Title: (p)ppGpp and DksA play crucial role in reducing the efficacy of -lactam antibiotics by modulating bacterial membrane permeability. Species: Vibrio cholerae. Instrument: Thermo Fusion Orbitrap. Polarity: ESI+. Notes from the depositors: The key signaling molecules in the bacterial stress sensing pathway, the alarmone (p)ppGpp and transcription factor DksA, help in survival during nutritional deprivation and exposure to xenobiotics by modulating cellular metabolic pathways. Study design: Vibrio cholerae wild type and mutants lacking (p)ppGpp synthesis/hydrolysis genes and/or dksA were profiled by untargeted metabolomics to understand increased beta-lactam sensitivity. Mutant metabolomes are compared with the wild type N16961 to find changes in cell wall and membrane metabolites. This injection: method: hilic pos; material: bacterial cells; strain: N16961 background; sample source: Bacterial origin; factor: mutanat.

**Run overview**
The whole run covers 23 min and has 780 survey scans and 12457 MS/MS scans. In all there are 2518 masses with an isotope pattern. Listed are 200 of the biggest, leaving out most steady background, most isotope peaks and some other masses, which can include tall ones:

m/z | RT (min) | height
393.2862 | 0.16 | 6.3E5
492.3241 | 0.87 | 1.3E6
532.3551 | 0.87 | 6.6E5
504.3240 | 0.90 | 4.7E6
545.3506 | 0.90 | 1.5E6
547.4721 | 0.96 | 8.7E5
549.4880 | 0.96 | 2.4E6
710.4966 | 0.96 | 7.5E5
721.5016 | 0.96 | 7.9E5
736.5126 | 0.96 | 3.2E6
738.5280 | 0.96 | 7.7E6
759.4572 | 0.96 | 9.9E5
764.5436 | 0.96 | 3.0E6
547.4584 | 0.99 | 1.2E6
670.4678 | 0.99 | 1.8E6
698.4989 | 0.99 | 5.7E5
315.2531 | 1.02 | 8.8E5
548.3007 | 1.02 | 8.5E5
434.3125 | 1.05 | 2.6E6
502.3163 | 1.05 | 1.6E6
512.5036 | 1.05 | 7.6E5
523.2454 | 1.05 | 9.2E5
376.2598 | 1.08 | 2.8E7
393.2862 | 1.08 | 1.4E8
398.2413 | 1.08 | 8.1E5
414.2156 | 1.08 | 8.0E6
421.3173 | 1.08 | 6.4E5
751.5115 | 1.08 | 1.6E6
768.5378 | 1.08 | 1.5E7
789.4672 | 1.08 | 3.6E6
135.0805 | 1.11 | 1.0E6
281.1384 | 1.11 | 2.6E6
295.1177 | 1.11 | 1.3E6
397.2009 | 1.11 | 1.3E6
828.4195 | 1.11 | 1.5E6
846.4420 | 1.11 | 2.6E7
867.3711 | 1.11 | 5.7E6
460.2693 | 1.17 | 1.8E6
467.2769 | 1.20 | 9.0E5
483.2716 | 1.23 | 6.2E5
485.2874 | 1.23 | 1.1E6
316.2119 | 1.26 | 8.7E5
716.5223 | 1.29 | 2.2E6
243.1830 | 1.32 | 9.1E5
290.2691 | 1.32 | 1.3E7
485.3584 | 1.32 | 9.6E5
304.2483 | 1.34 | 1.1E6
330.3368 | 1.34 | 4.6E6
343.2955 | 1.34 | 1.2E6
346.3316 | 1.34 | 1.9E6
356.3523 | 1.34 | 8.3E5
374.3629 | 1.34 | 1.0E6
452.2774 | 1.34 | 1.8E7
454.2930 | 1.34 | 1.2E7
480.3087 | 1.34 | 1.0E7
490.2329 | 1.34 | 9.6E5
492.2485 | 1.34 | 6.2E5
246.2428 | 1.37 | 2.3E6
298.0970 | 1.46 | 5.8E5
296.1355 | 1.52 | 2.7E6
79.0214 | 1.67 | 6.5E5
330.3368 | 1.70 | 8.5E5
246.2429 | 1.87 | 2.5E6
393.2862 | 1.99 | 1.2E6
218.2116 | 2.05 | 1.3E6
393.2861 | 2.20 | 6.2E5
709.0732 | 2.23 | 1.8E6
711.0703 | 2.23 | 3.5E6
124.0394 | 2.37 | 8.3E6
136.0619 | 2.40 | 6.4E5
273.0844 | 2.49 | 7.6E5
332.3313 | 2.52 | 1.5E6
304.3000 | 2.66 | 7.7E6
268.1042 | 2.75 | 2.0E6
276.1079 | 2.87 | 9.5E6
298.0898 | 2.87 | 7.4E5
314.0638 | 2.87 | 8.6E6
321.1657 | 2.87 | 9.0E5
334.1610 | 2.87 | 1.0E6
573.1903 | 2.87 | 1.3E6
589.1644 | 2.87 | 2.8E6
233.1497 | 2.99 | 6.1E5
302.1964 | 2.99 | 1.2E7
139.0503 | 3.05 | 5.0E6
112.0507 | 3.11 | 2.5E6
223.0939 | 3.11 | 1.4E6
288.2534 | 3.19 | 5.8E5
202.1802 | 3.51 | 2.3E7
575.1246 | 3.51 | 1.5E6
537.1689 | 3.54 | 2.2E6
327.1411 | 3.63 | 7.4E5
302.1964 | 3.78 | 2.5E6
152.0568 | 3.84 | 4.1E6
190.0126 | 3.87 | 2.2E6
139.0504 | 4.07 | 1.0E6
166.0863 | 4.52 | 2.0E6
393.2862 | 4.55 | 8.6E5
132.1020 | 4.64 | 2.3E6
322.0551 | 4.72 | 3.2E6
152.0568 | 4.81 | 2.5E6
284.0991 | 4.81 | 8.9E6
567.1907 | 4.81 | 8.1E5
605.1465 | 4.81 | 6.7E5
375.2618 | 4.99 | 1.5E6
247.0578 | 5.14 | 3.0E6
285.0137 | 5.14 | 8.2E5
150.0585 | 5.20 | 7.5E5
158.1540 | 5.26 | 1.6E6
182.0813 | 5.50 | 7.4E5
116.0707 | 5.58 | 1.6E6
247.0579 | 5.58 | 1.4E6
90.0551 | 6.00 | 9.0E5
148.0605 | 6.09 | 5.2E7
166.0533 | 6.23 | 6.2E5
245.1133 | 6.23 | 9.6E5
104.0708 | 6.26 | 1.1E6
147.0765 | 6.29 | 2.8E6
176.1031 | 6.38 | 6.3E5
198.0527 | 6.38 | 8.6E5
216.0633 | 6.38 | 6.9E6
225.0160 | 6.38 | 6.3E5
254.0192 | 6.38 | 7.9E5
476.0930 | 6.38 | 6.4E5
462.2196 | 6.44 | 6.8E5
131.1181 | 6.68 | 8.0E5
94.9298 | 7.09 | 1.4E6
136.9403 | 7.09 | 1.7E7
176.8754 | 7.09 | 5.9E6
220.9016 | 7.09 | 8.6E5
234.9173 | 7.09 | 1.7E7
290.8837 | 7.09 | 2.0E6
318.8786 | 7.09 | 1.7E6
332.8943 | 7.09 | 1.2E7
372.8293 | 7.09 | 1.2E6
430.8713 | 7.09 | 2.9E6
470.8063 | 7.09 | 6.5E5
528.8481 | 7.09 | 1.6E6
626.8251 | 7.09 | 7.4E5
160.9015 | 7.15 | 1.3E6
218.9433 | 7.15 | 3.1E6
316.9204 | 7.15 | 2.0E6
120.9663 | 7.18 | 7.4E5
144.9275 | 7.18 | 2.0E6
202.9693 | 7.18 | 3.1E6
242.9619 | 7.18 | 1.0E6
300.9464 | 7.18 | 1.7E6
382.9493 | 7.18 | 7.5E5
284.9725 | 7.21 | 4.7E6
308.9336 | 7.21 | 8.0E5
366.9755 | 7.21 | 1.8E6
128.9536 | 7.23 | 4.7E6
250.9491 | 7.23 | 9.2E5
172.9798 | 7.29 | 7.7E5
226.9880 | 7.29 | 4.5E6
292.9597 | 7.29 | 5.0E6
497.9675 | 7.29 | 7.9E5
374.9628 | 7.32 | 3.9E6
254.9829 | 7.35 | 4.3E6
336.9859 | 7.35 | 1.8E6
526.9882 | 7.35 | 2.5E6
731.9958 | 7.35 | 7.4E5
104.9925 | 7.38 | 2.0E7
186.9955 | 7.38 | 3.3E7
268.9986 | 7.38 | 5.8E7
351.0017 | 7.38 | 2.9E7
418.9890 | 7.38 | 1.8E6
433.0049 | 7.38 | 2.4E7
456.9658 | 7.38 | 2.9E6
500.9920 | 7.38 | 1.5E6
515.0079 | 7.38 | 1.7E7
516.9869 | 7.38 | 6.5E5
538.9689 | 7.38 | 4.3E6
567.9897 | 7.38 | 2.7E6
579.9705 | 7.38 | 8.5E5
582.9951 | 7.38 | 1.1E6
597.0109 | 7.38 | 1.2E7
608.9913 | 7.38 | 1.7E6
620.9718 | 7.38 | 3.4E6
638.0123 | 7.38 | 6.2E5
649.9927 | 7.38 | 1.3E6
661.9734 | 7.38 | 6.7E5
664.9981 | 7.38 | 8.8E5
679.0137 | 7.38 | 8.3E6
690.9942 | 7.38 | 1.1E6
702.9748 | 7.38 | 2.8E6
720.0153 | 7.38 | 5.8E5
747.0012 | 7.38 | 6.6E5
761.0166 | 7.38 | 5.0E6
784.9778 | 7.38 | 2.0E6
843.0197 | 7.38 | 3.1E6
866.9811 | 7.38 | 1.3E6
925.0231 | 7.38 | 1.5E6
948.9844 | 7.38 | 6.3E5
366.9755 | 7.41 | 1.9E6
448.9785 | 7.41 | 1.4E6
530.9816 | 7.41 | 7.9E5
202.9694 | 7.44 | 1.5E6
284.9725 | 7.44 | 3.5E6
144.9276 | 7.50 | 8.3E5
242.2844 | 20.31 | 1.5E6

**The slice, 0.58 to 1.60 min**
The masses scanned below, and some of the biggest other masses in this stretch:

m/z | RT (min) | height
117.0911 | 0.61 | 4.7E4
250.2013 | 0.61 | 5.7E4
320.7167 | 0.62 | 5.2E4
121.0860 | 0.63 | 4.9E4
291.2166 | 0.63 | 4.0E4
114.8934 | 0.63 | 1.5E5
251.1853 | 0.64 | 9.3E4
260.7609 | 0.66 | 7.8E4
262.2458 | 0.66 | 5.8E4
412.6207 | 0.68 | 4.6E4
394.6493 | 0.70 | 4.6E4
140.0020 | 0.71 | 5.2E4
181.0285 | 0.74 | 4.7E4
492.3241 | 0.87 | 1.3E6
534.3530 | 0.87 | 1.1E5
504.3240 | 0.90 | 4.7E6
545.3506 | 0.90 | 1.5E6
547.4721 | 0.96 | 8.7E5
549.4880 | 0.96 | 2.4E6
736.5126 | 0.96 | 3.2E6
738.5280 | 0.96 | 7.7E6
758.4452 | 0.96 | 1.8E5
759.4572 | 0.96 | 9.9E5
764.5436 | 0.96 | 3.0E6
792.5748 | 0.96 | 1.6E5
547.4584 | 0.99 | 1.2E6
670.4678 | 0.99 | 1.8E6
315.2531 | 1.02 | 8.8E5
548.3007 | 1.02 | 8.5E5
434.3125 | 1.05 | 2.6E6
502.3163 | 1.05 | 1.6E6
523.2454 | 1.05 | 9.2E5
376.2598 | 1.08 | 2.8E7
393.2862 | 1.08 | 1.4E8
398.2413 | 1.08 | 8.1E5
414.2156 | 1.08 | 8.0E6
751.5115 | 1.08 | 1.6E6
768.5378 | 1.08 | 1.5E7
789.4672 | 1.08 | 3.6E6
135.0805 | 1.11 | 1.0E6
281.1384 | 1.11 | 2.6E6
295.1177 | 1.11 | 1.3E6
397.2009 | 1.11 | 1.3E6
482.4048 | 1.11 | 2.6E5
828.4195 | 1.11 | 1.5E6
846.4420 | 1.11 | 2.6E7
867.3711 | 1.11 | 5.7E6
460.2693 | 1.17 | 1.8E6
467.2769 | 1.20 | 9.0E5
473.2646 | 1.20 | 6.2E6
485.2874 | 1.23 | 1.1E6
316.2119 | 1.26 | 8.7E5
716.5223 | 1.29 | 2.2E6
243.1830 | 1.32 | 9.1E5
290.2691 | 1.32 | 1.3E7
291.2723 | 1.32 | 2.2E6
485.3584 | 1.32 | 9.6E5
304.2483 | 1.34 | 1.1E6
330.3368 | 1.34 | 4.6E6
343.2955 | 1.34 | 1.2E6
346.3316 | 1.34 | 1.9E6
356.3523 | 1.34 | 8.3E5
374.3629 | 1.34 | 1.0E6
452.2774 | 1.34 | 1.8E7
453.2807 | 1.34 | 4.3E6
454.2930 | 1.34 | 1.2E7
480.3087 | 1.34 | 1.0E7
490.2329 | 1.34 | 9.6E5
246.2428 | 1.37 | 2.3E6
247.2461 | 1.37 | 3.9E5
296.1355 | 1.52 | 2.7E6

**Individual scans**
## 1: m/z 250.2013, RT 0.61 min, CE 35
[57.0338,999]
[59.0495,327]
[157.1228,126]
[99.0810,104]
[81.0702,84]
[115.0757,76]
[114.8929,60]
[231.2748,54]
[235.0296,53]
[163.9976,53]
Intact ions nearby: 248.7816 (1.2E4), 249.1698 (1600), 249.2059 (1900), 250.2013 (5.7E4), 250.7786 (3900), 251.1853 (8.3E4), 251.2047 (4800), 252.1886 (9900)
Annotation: Assigned ions: 157.1228 C9H17O2+, 115.0757 C6H11O2+, 99.0810 C6H11O+, 81.0702 C6H9+, 59.0495 C3H7O+, 57.0338 C3H5O+. Best ion formula, uncertain: C12H28NO4+. Estimated probability 0.67.
Chance of each structure for C12H24O4 [M+NH4]+: C=CCOCC(C)OCC(C)OCC(C)O 0.31; 2-[2-(2-prop-2-enoxypropoxy)propoxy]propan-1-ol, C=CCOC(C)COC(C)COC(C)CO 0.05; not listed 0.64

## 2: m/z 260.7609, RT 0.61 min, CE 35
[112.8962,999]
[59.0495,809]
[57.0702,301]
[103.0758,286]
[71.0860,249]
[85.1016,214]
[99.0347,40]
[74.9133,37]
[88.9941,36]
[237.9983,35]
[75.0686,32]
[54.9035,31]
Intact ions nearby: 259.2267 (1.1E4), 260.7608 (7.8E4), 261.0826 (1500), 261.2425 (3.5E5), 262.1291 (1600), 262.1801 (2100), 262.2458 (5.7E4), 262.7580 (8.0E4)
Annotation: No formula scored well. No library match. The spectrum may be mixed.

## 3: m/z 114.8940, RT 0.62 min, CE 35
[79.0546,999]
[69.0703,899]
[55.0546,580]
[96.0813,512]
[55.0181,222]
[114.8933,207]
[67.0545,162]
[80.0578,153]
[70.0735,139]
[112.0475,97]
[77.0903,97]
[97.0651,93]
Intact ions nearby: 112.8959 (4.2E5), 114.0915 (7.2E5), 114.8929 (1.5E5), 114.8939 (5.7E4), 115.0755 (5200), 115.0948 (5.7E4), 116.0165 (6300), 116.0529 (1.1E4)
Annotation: No formula scored well. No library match.

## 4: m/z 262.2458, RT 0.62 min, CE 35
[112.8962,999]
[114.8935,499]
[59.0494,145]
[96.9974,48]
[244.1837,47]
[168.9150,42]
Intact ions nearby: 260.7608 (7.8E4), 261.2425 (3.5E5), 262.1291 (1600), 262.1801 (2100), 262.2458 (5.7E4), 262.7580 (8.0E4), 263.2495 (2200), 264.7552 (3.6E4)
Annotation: The ion is C15H33O3+. What was isolated is the M+1 isotope of that ion. The spectrum may be mixed.

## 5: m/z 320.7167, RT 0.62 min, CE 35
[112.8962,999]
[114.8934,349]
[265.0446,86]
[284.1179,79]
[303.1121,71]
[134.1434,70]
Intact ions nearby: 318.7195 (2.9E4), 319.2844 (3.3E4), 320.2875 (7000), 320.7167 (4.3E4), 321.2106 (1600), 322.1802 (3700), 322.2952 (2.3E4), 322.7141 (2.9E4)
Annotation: Reads as inorganic or metal-containing ion. This scan alone may not settle the call. Estimated probability 0.78.

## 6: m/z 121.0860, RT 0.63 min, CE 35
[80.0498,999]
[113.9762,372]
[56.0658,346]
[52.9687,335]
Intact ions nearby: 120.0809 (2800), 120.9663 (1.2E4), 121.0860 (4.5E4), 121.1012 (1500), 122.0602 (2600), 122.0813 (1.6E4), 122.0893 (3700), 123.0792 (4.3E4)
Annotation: Best ion formula, uncertain: C5H13O3+. Some main peaks are unassigned, so the spectrum may be mixed.

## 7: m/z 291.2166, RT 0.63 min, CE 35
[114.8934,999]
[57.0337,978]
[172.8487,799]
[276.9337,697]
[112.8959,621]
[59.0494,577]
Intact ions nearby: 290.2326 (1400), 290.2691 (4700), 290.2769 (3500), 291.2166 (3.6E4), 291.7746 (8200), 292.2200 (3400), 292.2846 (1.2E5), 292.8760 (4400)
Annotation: Best ion formula, uncertain: C15H31O5+. This scan alone may not settle the call. Some main peaks are unassigned, so the spectrum may be mixed.

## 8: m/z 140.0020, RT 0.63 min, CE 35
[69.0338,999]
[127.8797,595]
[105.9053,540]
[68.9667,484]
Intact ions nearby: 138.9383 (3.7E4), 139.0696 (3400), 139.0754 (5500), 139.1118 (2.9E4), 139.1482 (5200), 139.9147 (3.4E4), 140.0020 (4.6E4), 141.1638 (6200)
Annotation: Reads as inorganic or metal-containing ion. Estimated probability 0.65.

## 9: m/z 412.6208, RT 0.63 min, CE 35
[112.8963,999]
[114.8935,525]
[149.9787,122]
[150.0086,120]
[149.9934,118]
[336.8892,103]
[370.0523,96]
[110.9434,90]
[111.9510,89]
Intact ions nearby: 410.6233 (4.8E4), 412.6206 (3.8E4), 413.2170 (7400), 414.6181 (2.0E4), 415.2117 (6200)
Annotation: Reads as inorganic or metal-containing ion. This scan alone may not settle the call. Estimated probability 0.78.

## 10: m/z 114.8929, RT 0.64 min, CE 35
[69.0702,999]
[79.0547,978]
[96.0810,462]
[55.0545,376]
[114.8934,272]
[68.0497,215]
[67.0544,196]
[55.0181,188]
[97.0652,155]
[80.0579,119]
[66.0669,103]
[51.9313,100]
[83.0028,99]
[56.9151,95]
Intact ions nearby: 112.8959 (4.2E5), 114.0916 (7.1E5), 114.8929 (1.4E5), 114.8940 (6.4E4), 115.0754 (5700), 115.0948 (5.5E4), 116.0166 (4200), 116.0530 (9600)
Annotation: No formula scored well. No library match.

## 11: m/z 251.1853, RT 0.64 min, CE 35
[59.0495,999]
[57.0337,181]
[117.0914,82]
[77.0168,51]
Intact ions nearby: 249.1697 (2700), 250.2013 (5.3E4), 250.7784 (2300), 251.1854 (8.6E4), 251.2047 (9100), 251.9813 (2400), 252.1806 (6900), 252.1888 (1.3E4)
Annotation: Assigned product ions: 59.0495 C3H7O+, 57.0337 C3H5O+. Tentatively Tetrapropylene glycol, CC(O)COC(C)COC(C)COC(C)CO or a related isomer (C12H26O5, [M+H]+). Estimated probability 0.51. Class: Organooxygen compounds.
Chance of each structure for C12H26O5 [M+H]+: Tetrapropylene glycol, CC(O)COC(C)COC(C)COC(C)CO 0.33; CC(O)COCC(C)OC(C)COCC(C)O 0.07; 1-[2-[2-(2-hydroxypropoxy)propoxy]propoxy]propan-2-ol, CC(O)COCC(C)OCC(C)OCC(C)O 0.06; 3-[3-[3-(3-hydroxypropoxy)propoxy]propoxy]propan-1-ol, OCCCOCCCOCCCOCCCO 0.04; not listed 0.50

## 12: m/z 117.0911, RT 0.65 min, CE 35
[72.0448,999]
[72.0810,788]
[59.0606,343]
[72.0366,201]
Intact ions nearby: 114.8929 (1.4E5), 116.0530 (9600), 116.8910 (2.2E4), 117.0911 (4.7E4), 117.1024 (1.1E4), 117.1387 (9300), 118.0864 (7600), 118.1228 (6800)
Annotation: Best ion formula, uncertain: C6H13O2+. Possibly formed in the source. Some main peaks are unassigned, so the spectrum may be mixed.

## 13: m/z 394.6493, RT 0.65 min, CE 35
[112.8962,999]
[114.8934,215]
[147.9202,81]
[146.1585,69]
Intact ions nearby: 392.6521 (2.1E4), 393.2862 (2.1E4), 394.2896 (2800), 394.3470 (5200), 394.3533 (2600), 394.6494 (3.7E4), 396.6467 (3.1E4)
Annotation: Reads as inorganic or metal-containing ion. This scan alone may not settle the call. Estimated probability 0.78.

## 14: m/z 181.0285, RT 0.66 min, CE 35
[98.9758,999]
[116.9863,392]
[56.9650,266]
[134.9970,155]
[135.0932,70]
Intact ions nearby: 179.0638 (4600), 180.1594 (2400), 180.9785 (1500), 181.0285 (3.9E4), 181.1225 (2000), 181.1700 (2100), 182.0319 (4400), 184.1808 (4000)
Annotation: Reads as inorganic or metal-containing ion. Estimated probability 0.80.

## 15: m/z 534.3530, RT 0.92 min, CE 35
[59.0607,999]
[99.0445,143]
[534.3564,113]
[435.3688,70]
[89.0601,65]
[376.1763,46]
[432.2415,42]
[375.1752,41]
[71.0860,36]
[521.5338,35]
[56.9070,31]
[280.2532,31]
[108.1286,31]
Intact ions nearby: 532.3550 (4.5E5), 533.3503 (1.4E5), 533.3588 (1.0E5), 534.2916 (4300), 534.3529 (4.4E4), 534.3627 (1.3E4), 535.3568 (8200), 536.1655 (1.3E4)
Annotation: Candidate ion formulas, none certain: C29H48N3O6+, score 0.10. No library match.

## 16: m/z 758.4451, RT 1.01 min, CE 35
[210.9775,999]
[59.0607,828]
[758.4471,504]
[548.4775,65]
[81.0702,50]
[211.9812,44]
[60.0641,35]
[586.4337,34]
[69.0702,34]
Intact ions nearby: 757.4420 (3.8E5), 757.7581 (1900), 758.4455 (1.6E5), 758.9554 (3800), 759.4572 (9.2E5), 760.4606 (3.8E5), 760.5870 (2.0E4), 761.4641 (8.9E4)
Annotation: No formula scored well. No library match.

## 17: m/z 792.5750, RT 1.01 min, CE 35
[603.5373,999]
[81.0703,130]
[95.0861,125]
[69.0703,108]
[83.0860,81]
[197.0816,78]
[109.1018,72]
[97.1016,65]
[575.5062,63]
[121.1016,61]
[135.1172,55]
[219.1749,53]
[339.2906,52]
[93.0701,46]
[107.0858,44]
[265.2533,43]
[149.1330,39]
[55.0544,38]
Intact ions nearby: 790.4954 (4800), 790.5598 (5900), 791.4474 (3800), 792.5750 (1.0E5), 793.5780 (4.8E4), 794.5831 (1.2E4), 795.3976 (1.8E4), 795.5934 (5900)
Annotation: Fragment formulas: 603.5373 C39H71O4+, 95.0861 C7H11+, 81.0703 C6H9+. phosphatidylglycerol (or its isomer BMP); PG 36:2; C42H79O10P; [M+NH4]+.

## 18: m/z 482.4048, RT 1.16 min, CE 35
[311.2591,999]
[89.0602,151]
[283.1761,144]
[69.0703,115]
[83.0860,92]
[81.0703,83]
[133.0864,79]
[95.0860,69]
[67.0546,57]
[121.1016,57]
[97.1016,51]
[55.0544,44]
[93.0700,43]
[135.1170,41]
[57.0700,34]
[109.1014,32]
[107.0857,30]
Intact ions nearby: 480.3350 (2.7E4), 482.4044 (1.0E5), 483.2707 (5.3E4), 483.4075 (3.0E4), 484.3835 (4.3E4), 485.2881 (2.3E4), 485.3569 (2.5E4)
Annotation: Best ion formula, uncertain: C25H56NO7+. This spectrum alone may not be enough to confirm it. Some main peaks are unassigned, so the spectrum may be mixed.

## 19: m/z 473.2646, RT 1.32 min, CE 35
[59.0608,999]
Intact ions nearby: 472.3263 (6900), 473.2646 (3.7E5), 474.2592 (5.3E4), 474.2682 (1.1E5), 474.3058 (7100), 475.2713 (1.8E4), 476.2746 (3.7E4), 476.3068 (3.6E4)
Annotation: Best ion formula, uncertain: C26H37N2O6+. Estimated probability 0.60.

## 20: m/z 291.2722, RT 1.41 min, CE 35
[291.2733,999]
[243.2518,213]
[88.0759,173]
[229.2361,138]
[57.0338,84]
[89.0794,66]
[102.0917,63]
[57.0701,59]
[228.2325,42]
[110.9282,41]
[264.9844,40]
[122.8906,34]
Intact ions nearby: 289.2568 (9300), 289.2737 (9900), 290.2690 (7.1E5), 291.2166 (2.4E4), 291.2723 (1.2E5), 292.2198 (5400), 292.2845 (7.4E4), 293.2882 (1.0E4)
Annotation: Best ion formula, uncertain: C16H36NO3+. What was isolated is the M+1 isotope of that ion.

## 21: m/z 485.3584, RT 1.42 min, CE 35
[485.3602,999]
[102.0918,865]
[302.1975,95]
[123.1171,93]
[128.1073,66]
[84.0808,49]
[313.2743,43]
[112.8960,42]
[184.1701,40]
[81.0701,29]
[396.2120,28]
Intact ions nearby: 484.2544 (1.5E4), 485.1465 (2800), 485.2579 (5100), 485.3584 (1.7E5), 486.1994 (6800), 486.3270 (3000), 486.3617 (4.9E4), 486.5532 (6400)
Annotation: Fragments: 313.2743 C19H37O3+, 302.1975 C15H28NO5+, 128.1073 C7H14NO+, 123.1171 C9H15+, 102.0918 C5H12NO+, 84.0808 C5H10N+. [M+H]+ of C26H48N2O6, probably CC1(C)CC(OC(=O)CCC(=O)OC2CC(C)(C)N(CCO)C(C)(C)C2)CC(C)(C)N1CCO. Estimated probability 0.72. Class: Piperidines.
Chance of each structure for C26H48N2O6 [M+H]+: CC1(C)CC(OC(=O)CCC(=O)OC2CC(C)(C)N(CCO)C(C)(C)C2)CC(C)(C)N1CCO 0.72; CCON1C(C)(C)CC(OC(=O)CCC(=O)OC2CC(C)(C)N(OCC)C(C)(C)C2)CC1(C)C 0.04; not listed 0.24

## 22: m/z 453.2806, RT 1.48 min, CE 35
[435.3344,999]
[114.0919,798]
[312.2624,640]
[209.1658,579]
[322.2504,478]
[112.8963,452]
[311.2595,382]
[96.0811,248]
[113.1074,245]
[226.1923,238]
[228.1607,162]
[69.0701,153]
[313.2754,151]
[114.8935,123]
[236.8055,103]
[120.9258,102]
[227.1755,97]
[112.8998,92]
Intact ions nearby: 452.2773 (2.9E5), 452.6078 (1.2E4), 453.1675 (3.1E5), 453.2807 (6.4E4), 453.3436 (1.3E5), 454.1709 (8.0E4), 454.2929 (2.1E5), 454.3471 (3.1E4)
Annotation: Neutral losses: C2H8NO4P to 312.2624. Best ion formula, uncertain: C21H43NO7P+. What was isolated is the M+1 isotope of that ion. The spectrum may be mixed.

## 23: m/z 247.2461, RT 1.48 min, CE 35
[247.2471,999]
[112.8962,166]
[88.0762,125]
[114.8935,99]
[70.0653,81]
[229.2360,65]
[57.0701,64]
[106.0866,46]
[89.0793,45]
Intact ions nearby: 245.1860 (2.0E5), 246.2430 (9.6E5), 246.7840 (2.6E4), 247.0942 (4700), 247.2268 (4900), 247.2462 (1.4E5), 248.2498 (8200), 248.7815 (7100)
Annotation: Neutral losses: H2O to 229.2360. The ion is C14H32NO2+. What was isolated is the M+1 isotope of that ion.

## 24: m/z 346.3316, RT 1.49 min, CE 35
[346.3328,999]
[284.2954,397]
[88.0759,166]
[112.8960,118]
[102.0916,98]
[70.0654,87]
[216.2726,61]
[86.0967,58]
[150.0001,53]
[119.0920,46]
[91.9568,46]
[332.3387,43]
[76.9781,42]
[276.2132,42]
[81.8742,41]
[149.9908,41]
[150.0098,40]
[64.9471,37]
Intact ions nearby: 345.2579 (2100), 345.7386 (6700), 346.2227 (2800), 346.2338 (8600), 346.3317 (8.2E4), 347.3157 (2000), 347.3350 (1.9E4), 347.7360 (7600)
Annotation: Best ion formula, uncertain: C20H44NO3+. This scan alone may not settle the call. Estimated probability 0.76.

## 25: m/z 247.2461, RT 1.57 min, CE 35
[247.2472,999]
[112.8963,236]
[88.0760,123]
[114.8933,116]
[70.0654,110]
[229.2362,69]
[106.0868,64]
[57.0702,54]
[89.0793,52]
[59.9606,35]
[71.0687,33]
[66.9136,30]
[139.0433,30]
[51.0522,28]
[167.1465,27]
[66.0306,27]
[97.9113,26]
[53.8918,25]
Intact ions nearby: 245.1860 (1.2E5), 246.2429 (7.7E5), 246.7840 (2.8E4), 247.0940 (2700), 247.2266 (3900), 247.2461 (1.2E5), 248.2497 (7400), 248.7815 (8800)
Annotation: Neutral losses: H2O to 229.2362. The ion is C14H32NO2+. What was isolated is the M+1 isotope of that ion.

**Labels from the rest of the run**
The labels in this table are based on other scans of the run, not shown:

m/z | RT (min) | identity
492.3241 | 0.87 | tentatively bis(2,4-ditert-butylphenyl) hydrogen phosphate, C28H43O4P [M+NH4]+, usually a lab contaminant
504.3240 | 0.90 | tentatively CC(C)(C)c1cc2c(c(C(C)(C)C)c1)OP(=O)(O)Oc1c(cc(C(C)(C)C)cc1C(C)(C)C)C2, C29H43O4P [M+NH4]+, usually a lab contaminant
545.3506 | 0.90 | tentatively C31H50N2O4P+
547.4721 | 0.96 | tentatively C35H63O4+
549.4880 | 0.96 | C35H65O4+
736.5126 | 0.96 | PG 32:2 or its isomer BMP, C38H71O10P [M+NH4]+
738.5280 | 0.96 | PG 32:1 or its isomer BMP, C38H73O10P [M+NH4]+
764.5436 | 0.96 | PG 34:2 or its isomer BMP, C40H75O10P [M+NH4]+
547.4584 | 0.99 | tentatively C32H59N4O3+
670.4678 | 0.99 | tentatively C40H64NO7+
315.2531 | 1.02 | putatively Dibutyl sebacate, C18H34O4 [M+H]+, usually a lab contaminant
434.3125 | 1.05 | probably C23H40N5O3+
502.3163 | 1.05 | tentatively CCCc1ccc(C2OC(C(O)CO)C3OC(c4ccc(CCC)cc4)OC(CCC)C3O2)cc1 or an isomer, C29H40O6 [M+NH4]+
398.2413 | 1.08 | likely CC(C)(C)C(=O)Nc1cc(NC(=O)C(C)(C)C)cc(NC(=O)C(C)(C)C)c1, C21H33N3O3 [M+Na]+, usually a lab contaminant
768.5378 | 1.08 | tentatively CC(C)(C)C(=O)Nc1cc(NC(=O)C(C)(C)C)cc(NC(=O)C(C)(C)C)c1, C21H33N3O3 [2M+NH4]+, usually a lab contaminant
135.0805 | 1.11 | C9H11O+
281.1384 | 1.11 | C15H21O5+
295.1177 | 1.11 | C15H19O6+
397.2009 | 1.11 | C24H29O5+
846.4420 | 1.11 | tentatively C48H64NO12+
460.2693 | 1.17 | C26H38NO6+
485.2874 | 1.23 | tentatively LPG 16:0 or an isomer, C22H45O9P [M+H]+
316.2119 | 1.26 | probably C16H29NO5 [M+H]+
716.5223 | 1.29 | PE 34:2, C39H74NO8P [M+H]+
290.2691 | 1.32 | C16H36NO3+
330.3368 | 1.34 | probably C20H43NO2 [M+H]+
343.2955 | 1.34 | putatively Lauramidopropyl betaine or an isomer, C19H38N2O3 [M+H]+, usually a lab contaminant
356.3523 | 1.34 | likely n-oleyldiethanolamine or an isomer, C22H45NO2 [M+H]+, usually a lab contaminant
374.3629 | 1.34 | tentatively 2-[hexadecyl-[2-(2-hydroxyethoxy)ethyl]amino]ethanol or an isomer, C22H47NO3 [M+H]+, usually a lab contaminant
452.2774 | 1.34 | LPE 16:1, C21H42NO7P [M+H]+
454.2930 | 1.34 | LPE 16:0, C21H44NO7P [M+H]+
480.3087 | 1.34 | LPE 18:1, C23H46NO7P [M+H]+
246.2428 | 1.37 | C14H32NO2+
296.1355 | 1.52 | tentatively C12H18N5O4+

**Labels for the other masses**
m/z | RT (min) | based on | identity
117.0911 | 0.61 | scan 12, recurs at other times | tentatively C6H13O2+ (the spectrum may be mixed) (perhaps background, or a peak's tail)
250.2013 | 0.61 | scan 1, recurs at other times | tentatively C12H28NO4+ (perhaps background, or a peak's tail)
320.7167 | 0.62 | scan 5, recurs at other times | probably an inorganic or metal-containing ion (perhaps background, or a peak's tail)
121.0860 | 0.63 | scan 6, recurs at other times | tentatively C5H13O3+ (the spectrum may be mixed) (perhaps background, or a peak's tail)
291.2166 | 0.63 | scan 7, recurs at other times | tentatively C15H31O5+ (the spectrum may be mixed) (perhaps background, or a peak's tail)
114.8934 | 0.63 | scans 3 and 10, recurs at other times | unlabelled (perhaps background, or a peak's tail)
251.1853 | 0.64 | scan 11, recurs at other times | tentatively Tetrapropylene glycol or an isomer, C12H26O5 [M+H]+, usually a lab contaminant (perhaps background, or a peak's tail)
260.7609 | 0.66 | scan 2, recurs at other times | unlabelled (perhaps background, or a peak's tail)
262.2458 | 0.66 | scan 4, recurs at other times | perhaps an isotope peak of C15H33O3+ (perhaps background, or a peak's tail)
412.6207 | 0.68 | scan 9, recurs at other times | probably an inorganic or metal-containing ion (perhaps background, or a peak's tail)
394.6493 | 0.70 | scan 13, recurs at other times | probably an inorganic or metal-containing ion (perhaps background, or a peak's tail)
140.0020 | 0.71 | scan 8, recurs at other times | probably an inorganic or metal-containing ion (perhaps background, or a peak's tail)
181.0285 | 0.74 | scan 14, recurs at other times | probably an inorganic or metal-containing ion (perhaps background, or a peak's tail)
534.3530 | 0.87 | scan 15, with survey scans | probably an isotope peak of 532.3551
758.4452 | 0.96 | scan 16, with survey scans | probably an isotope peak of 757.4417
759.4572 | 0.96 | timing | probably [M+K]+ of the molecule that gives 738.5280 (PG 32:1 or its isomer BMP)
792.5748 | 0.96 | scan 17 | PG 36:2 or its isomer BMP, C42H79O10P [M+NH4]+
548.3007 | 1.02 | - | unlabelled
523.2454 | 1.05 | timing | probably [M+K]+ of the molecule that gives 502.3163 (C29H40O6)
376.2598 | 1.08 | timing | probably [M+H]+ of the molecule that gives 398.2413 (C21H33N3O3), usually a lab contaminant
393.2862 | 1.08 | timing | probably [M+NH4]+ of the molecule that gives 398.2413 (C21H33N3O3), usually a lab contaminant
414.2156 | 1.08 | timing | probably [M+K]+ of the molecule that gives 398.2413 (C21H33N3O3), usually a lab contaminant
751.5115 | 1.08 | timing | probably [2M+H]+ of the molecule that gives 398.2413 (C21H33N3O3), usually a lab contaminant
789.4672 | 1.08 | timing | probably [2M+K]+ of the molecule that gives 398.2413 (C21H33N3O3), usually a lab contaminant
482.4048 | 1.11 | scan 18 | tentatively C25H56NO7+ (the spectrum may be mixed), in a PEG-type series, so probably a contaminant
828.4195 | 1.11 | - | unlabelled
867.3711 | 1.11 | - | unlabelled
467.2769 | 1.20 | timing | probably [M+H-H2O]+ of the molecule that gives 485.2874 (tentatively LPG 16:0 or an isomer)
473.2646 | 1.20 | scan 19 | tentatively C26H37N2O6+
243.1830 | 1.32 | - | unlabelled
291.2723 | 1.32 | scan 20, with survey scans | probably an isotope peak of 290.2691
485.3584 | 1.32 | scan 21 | likely CC1(C)CC(OC(=O)CCC(=O)OC2CC(C)(C)N(CCO)C(C)(C)C2)CC(C)(C)N1CCO, C26H48N2O6 [M+H]+, usually a lab contaminant
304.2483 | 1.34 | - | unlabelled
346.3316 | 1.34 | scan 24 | tentatively C20H44NO3+
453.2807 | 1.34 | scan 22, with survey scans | probably an isotope peak of 452.2774
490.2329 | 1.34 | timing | probably [M+K]+ of the molecule that gives 452.2774 (LPE 16:1)
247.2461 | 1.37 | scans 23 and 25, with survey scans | probably an isotope peak of 246.2428

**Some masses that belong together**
- At 0.96 min, 2 masses probably come from one molecule, PG 32:1 or its isomer BMP (C38H73O10P): 738.5280 [M+NH4]+ and 759.4572 [M+K]+.
- At 1.05 min, 2 masses probably come from one molecule, tentatively CCCc1ccc(C2OC(C(O)CO)C3OC(c4ccc(CCC)cc4)OC(CCC)C3O2)cc1 or an isomer (C29H40O6): 502.3163 [M+NH4]+ and 523.2454 [M+K]+.
- At 1.08 min, 6 masses probably come from one molecule, likely CC(C)(C)C(=O)Nc1cc(NC(=O)C(C)(C)C)cc(NC(=O)C(C)(C)C)c1 (C21H33N3O3), usually a lab contaminant: 398.2413 [M+Na]+, 376.2598 [M+H]+, 393.2862 [M+NH4]+, 414.2156 [M+K]+, 751.5115 [2M+H]+ and 789.4672 [2M+K]+.
- At 1.23 min, 2 masses probably come from one molecule, tentatively LPG 16:0 or an isomer (C22H45O9P): 485.2874 [M+H]+ and 467.2769 [M+H-H2O]+.
- At 1.34 min, 2 masses probably come from one molecule, LPE 16:1 (C21H42NO7P): 452.2774 [M+H]+ and 490.2329 [M+K]+.